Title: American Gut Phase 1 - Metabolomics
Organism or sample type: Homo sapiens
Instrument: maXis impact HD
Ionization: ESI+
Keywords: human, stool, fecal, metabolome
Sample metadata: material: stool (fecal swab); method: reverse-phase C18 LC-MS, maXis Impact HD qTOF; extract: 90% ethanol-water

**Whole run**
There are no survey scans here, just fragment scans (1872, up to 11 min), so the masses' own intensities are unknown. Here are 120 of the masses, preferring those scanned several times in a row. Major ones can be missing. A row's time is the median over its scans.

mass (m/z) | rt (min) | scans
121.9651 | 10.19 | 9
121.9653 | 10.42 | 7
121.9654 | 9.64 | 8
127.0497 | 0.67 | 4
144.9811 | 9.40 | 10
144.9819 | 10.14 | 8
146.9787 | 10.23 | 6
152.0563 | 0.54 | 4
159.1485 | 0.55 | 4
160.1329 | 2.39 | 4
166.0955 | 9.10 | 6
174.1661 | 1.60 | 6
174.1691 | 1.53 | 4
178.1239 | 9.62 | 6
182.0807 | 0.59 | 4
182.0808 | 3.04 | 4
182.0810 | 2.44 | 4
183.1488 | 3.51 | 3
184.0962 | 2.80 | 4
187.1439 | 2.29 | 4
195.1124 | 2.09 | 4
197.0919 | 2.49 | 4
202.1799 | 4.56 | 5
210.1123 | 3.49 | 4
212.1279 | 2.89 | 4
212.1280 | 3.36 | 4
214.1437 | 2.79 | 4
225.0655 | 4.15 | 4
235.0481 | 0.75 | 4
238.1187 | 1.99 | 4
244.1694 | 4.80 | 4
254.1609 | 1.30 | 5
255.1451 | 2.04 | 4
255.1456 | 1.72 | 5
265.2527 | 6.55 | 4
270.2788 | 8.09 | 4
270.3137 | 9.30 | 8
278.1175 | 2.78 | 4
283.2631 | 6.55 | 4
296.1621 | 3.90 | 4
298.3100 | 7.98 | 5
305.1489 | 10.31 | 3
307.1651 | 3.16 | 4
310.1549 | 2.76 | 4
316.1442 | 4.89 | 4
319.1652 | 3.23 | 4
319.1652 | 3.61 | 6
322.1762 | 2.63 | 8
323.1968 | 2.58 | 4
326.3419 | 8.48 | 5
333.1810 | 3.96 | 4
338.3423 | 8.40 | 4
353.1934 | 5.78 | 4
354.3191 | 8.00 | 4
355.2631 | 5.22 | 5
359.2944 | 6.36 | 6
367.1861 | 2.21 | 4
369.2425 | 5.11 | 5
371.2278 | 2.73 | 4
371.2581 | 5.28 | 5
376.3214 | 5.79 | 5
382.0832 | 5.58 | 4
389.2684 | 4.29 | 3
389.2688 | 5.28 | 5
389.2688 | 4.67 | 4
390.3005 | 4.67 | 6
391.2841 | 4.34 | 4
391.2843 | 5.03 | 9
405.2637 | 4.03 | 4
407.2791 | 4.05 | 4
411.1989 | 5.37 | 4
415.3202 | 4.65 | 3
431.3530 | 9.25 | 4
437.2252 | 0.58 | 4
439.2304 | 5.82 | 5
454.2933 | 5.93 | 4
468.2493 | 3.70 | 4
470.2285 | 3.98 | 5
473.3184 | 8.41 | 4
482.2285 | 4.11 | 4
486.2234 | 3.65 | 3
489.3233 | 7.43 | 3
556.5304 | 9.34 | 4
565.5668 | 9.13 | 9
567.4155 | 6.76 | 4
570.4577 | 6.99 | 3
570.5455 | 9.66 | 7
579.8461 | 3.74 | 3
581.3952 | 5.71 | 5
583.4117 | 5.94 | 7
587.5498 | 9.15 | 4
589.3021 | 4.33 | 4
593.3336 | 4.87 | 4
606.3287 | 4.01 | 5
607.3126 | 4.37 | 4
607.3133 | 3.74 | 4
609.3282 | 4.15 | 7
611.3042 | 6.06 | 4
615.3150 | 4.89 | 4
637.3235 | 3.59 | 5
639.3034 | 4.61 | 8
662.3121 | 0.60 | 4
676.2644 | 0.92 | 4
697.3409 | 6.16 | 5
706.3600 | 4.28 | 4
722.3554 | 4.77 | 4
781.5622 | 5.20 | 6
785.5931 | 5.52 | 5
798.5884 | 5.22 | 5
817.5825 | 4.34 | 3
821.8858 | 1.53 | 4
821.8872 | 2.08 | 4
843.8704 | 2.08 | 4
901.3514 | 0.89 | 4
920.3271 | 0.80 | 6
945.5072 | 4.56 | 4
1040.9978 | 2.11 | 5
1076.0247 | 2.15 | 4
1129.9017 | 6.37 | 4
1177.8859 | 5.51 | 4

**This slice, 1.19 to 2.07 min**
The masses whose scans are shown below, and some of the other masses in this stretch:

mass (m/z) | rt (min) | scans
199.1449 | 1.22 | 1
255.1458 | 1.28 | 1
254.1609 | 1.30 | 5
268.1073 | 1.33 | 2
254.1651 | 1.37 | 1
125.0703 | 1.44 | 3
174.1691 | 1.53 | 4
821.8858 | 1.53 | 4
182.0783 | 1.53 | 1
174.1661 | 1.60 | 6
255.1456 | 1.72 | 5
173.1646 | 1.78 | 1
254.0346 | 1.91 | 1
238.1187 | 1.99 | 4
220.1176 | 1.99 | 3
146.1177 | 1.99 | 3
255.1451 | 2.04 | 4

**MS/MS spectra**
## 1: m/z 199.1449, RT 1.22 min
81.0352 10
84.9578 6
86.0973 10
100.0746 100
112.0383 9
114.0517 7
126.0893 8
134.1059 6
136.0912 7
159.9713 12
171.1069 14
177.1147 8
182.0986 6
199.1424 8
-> Ion formula probably C10H19N2O2+. This scan alone may not settle the call. (p = 0.81).
Assigned peaks:
  100.0746: C5H10NO+ loss of C5H9NO
  112.0383: C5H6NO2+ loss of C5H13N
  199.1424: precursor

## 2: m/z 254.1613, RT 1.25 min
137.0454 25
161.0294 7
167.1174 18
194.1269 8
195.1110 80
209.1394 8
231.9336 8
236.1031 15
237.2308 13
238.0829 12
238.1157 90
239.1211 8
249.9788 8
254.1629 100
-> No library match. No confident formula. Low-mass fragments fit 167.1174 C9H15N2O+, 137.0454 C5H5N4O+.

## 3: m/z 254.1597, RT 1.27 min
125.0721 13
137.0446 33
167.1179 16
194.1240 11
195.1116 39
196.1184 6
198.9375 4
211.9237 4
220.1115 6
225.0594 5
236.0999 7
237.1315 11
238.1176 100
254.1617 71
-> Ion formula probably C11H20N5O2+. This scan alone may not settle the call.

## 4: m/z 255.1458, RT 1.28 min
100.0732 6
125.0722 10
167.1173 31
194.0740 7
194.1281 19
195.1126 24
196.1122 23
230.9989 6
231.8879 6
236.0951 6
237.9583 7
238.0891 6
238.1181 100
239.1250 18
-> The ion is C11H19N4O3+. This scan alone may not settle the call. (p = 0.91).
Ranked candidates for C11H18N4O3 [M+H]+:
  NC(=O)NCCCC1NC(=O)C2CCCN2C1=O (in silico) (0.18)
  something else (0.82)
Assigned peaks:
  167.1173: C9H15N2O+ loss of C2H4N2O2
  194.1281: C10H16N3O+ loss of CH3NO2
  195.1126: C10H15N2O2+ loss of CH4N2O
  238.1181: C11H16N3O3+ loss of NH3
  239.1250: C11H17N3O3+•

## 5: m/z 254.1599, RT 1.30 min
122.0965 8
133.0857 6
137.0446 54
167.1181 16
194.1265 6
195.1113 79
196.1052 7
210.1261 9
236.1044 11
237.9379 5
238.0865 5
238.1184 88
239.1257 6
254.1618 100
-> Likely formula C11H19N5O2 ([M+H]+, ion C11H20N5O2+). (p = 0.87). Likely class: Carboxylic acids and derivatives. This scan alone may not settle the call.
Ranked candidates for C11H19N5O2 [M+H]+:
  Verpacamide A, NC(N)=NCCCC1NC(=O)C2CCCN2C1=O (0.41)
  something else (0.59)
Assigned peaks:
  122.0965: C8H12N+ loss of C3H8N4O2
  137.0446: C5H5N4O+ loss of C6H15NO
  167.1181: C9H15N2O+ loss of C2H5N3O
  195.1113: C8H13N5O+•
  254.1618: precursor

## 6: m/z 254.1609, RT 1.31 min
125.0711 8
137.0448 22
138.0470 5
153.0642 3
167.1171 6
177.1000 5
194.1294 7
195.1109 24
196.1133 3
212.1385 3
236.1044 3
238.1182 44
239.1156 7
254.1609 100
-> Likely formula C11H19N5O2 ([M+H]+, ion C11H20N5O2+). This scan alone may not settle the call. (p = 0.92).
Ranked candidates for C11H19N5O2 [M+H]+:
  Verpacamide A, NC(N)=NCCCC1NC(=O)C2CCCN2C1=O (0.46)
  something else (0.54)
Assigned peaks:
  125.0711: C6H9N2O+ loss of C5H11N3O
  137.0448: C5H5N4O+ loss of C6H15NO
  167.1171: C9H15N2O+ loss of C2H5N3O
  177.1000: C8H11N5+•
  195.1109: C8H13N5O+•
  212.1385: C10H18N3O2+ loss of CH2N2
  254.1609: precursor

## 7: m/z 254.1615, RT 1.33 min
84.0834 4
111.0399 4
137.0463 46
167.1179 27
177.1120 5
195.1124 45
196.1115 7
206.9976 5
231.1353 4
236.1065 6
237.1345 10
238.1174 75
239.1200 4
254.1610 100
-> Likely formula C11H19N5O2 ([M+H]+, ion C11H20N5O2+). This scan alone may not settle the call. (p = 0.91).
Ranked candidates for C11H19N5O2 [M+H]+:
  Verpacamide A, NC(N)=NCCCC1NC(=O)C2CCCN2C1=O (0.46)
  something else (0.54)
Assigned peaks:
  137.0463: C5H5N4O+ loss of C6H15NO
  167.1179: C9H15N2O+ loss of C2H5N3O
  195.1124: C10H15N2O2+ loss of CH5N3
  237.1345: C11H17N4O2+ loss of NH3
  254.1610: precursor

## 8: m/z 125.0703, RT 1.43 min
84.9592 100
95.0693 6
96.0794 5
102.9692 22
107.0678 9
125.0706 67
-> Ion formula probably C6H9N2O+. This scan alone may not settle the call. Much of the strong signal is not assigned to this ion.

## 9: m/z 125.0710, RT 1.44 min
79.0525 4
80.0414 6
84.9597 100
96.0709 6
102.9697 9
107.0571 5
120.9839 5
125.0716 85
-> Ion formula probably C6H9N2O+. This spectrum alone may not be enough to confirm it.

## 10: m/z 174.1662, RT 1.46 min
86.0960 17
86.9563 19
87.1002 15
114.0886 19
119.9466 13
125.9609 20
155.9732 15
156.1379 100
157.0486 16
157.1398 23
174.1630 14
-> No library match. No confident formula.

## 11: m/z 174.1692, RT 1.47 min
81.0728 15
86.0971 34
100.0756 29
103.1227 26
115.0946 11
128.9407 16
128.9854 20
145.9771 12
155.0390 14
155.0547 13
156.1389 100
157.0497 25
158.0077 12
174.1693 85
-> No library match. No confident formula. Precursor loses C3H9N to 115.0946. Low-mass fragments fit 103.1227 C5H15N2+.

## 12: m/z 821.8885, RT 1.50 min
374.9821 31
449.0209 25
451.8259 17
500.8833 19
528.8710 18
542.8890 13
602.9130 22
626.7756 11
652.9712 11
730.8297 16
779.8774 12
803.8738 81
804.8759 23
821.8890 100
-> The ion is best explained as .

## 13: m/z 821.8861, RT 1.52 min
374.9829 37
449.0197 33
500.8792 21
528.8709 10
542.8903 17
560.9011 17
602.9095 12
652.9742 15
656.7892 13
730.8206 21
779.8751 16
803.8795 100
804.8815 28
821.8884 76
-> [M+H]+ of C19H26I3N3O9. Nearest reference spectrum Iohexol, C(NC(=O)c1c(I)c(C(=O)NCC(O)CO)c(I)c(N(CC(O)CO)C(C)=O)c1I)C(O)CO; the fit is partial, so an isomer is as likely.

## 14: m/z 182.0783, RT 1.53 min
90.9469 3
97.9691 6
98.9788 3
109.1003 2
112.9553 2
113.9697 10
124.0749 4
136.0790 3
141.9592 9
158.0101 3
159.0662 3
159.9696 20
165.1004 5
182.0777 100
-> Reads as inorganic or metal-containing ion. This scan alone may not settle the call. (p = 0.74)

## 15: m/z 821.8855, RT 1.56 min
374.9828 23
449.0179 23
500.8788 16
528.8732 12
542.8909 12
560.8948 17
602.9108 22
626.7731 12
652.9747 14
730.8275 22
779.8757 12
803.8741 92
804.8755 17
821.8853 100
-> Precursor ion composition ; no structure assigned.

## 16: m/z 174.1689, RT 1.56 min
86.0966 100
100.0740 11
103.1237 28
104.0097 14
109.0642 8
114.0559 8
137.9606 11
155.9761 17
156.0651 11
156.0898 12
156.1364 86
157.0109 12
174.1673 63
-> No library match. No confident formula.

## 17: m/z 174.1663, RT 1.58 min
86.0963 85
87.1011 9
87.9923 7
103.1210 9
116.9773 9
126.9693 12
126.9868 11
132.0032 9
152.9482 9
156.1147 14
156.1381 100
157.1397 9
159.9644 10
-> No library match. No confident formula.

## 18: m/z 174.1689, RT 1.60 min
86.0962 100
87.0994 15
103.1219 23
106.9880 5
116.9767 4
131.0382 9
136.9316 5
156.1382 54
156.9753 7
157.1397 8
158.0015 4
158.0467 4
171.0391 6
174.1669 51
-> Likely formula C9H20N2O ([M+H]+, ion C9H21N2O+). The selected precursor is its M+1 isotope peak. (p = 0.83)

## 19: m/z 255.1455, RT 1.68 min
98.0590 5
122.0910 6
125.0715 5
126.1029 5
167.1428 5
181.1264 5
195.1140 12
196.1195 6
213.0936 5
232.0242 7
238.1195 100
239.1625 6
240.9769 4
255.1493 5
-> The ion is C11H19N4O3+. This scan alone may not settle the call.

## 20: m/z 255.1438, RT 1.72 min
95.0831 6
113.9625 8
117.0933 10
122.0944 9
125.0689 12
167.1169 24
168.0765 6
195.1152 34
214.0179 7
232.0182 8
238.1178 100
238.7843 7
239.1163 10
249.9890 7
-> Ion formula probably C11H19N4O3+. This scan alone may not settle the call. (p = 0.84).
Assigned peaks:
  167.1169: C9H15N2O+ loss of C2H4N2O2
  168.0765: C7H10N3O2+ loss of C4H9NO
  238.1178: C11H16N3O3+ loss of NH3

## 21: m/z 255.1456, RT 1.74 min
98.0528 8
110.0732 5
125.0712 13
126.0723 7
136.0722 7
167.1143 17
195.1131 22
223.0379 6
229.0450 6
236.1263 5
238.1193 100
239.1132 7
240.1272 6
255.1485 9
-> Ion formula probably C11H19N4O3+. This scan alone may not settle the call.

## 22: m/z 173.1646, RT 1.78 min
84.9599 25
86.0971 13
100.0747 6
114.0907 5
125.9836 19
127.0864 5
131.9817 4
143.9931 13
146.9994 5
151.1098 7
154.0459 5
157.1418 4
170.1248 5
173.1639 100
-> The ion is C9H21N2O+. This scan alone may not settle the call.

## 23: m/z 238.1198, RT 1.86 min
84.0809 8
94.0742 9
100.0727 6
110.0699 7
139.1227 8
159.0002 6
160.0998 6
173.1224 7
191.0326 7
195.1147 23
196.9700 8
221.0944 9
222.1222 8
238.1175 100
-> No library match. No confident formula. Precursor loses HNCO to 195.1147. Low-mass fragments fit 139.1227 C8H15N2+, 84.0809 C5H10N+.

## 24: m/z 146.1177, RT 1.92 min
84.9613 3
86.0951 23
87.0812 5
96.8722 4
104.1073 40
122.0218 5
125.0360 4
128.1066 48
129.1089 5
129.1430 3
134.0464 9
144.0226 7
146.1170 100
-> The ion is C7H16NO2+. This scan alone may not settle the call. (p = 0.98).
Assigned peaks:
  87.0812: C5H11O+ loss of C2H5NO
  104.1073: C5H14NO+ loss of C2H2O
  128.1066: C7H14NO+ loss of H2O
  146.1170: precursor

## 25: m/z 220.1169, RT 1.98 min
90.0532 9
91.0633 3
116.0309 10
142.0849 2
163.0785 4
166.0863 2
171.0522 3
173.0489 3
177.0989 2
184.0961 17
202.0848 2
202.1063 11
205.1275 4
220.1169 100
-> Tentatively pantothenic acid, CC(C)(CO)C(O)C(=O)NCCC(=O)O or a related isomer (C9H17NO5, [M+H]+).

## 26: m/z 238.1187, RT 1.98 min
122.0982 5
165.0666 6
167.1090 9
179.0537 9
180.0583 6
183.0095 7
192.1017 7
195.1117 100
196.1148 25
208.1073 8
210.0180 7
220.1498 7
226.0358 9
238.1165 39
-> The ion is C11H16N3O3+. Another ion of the same compound would help confirm this. (p = 0.94).
Assigned peaks:
  195.1117: C10H15N2O2+ loss of HNCO
  208.1073: C10H14N3O2+ loss of CH2O
  238.1165: precursor

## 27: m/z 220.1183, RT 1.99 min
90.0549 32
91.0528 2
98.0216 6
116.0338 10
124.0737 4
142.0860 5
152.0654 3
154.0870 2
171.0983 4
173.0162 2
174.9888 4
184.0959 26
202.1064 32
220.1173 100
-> [M+H]+, C9H17NO5, CC(C)(CO)C(O)C(=O)NCCC(=O)O, pantothenic acid [level 2].
Assigned peaks:
  90.0549: C3H8NO2+ loss of C6H10O3
  116.0338: C4H6NO3+ (piece *C(=O)NCCC(=O)O)
  142.0860: C7H12NO2+ loss of C2H6O3
  184.0959: C9H14NO3+ loss of 2 H2O
  202.1064: C9H16NO4+ loss of H2O
  220.1173: precursor

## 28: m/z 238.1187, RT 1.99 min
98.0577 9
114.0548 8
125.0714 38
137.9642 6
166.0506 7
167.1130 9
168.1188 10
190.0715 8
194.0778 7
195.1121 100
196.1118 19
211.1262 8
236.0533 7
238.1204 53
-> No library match. Candidate ion formulas, none certain: C11H16N3O3+ 0.11. Precursor loses HNCO to 195.1121. Low-mass fragments fit 125.0714 C6H9N2O+, 114.0548 C5H8NO2+.

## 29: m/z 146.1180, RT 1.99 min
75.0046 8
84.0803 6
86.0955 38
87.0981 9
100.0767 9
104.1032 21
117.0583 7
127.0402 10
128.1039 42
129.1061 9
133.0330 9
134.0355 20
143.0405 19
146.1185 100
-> The ion is C7H16NO2+. This scan alone may not settle the call.

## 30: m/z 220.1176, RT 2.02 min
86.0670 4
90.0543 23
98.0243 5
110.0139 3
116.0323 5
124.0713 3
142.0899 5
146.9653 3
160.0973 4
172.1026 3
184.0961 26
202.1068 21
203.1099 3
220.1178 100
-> Likely pantothenic acid, CC(C)(CO)C(O)C(=O)NCCC(=O)O (C9H17NO5, [M+H]+). (p = 0.87). Likely class: Organooxygen compounds. This scan alone may not settle the call.
Ranked candidates for C9H17NO5 [M+H]+:
  pantothenic acid, CC(C)(CO)C(O)C(=O)NCCC(=O)O (0.87)
  something else (0.13)
Assigned peaks:
  90.0543: C3H8NO2+ loss of C6H10O3
  98.0243: C4H4NO2+
  160.0973: C7H14NO3+ (piece *CNC(=O)C(O)C(C)(C)CO)
  184.0961: C9H14NO3+ loss of 2 H2O
  202.1068: C9H16NO4+ loss of H2O
  220.1178: precursor

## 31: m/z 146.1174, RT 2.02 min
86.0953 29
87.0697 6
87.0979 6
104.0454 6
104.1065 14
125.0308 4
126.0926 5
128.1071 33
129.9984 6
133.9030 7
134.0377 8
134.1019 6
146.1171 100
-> The ion is C7H16NO2+. (p = 0.99).
Assigned peaks:
  86.0953: C5H12N+ loss of C2H4O2
  104.1065: C5H14NO+ loss of C2H2O
  128.1071: C7H14NO+ loss of H2O
  146.1171: precursor

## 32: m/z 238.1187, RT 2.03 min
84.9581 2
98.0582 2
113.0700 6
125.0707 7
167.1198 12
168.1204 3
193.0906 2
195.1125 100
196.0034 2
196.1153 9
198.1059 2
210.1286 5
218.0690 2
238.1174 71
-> The ion is C11H16N3O3+. Another ion of the same compound would help confirm this. (p = 0.96).
Assigned peaks:
  113.0700: C5H9N2O+ loss of C6H7NO2
  125.0707: C6H9N2O+ loss of C5H7NO2
  195.1125: C10H15N2O2+ loss of HNCO
  238.1174: precursor

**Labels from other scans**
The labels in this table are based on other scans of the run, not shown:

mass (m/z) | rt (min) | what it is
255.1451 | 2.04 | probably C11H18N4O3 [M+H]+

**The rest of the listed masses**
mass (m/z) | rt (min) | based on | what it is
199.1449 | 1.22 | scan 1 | tentatively C10H19N2O2+
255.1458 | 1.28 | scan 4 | probably C11H19N4O3+
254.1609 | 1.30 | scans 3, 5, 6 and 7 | probably C11H19N5O2 [M+H]+
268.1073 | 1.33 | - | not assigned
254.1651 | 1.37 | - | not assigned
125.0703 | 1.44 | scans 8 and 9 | tentatively C6H9N2O+ (the spectrum may be mixed)
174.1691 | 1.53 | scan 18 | perhaps an isotope peak of C9H21N2O+
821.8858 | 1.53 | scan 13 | tentatively Iohexol or an isomer, C19H26I3N3O9 [M+H]+
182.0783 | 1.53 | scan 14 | probably an inorganic or metal-containing ion
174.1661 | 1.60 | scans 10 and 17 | not assigned
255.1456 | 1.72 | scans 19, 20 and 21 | probably C11H19N4O3+
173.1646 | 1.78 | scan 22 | probably C9H21N2O+
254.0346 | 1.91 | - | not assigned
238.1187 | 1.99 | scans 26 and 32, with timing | probably [M+H-NH3]+ of the molecule that gives 255.1451 (C11H18N4O3)
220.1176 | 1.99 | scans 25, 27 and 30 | putatively pantothenic acid, C9H17NO5 [M+H]+
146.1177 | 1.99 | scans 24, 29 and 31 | probably C7H16NO2+

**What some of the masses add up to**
- At 2.04 min, 2 masses probably come from one molecule, C11H18N4O3: 255.1451 [M+H]+ and 238.1187 [M+H-NH3]+.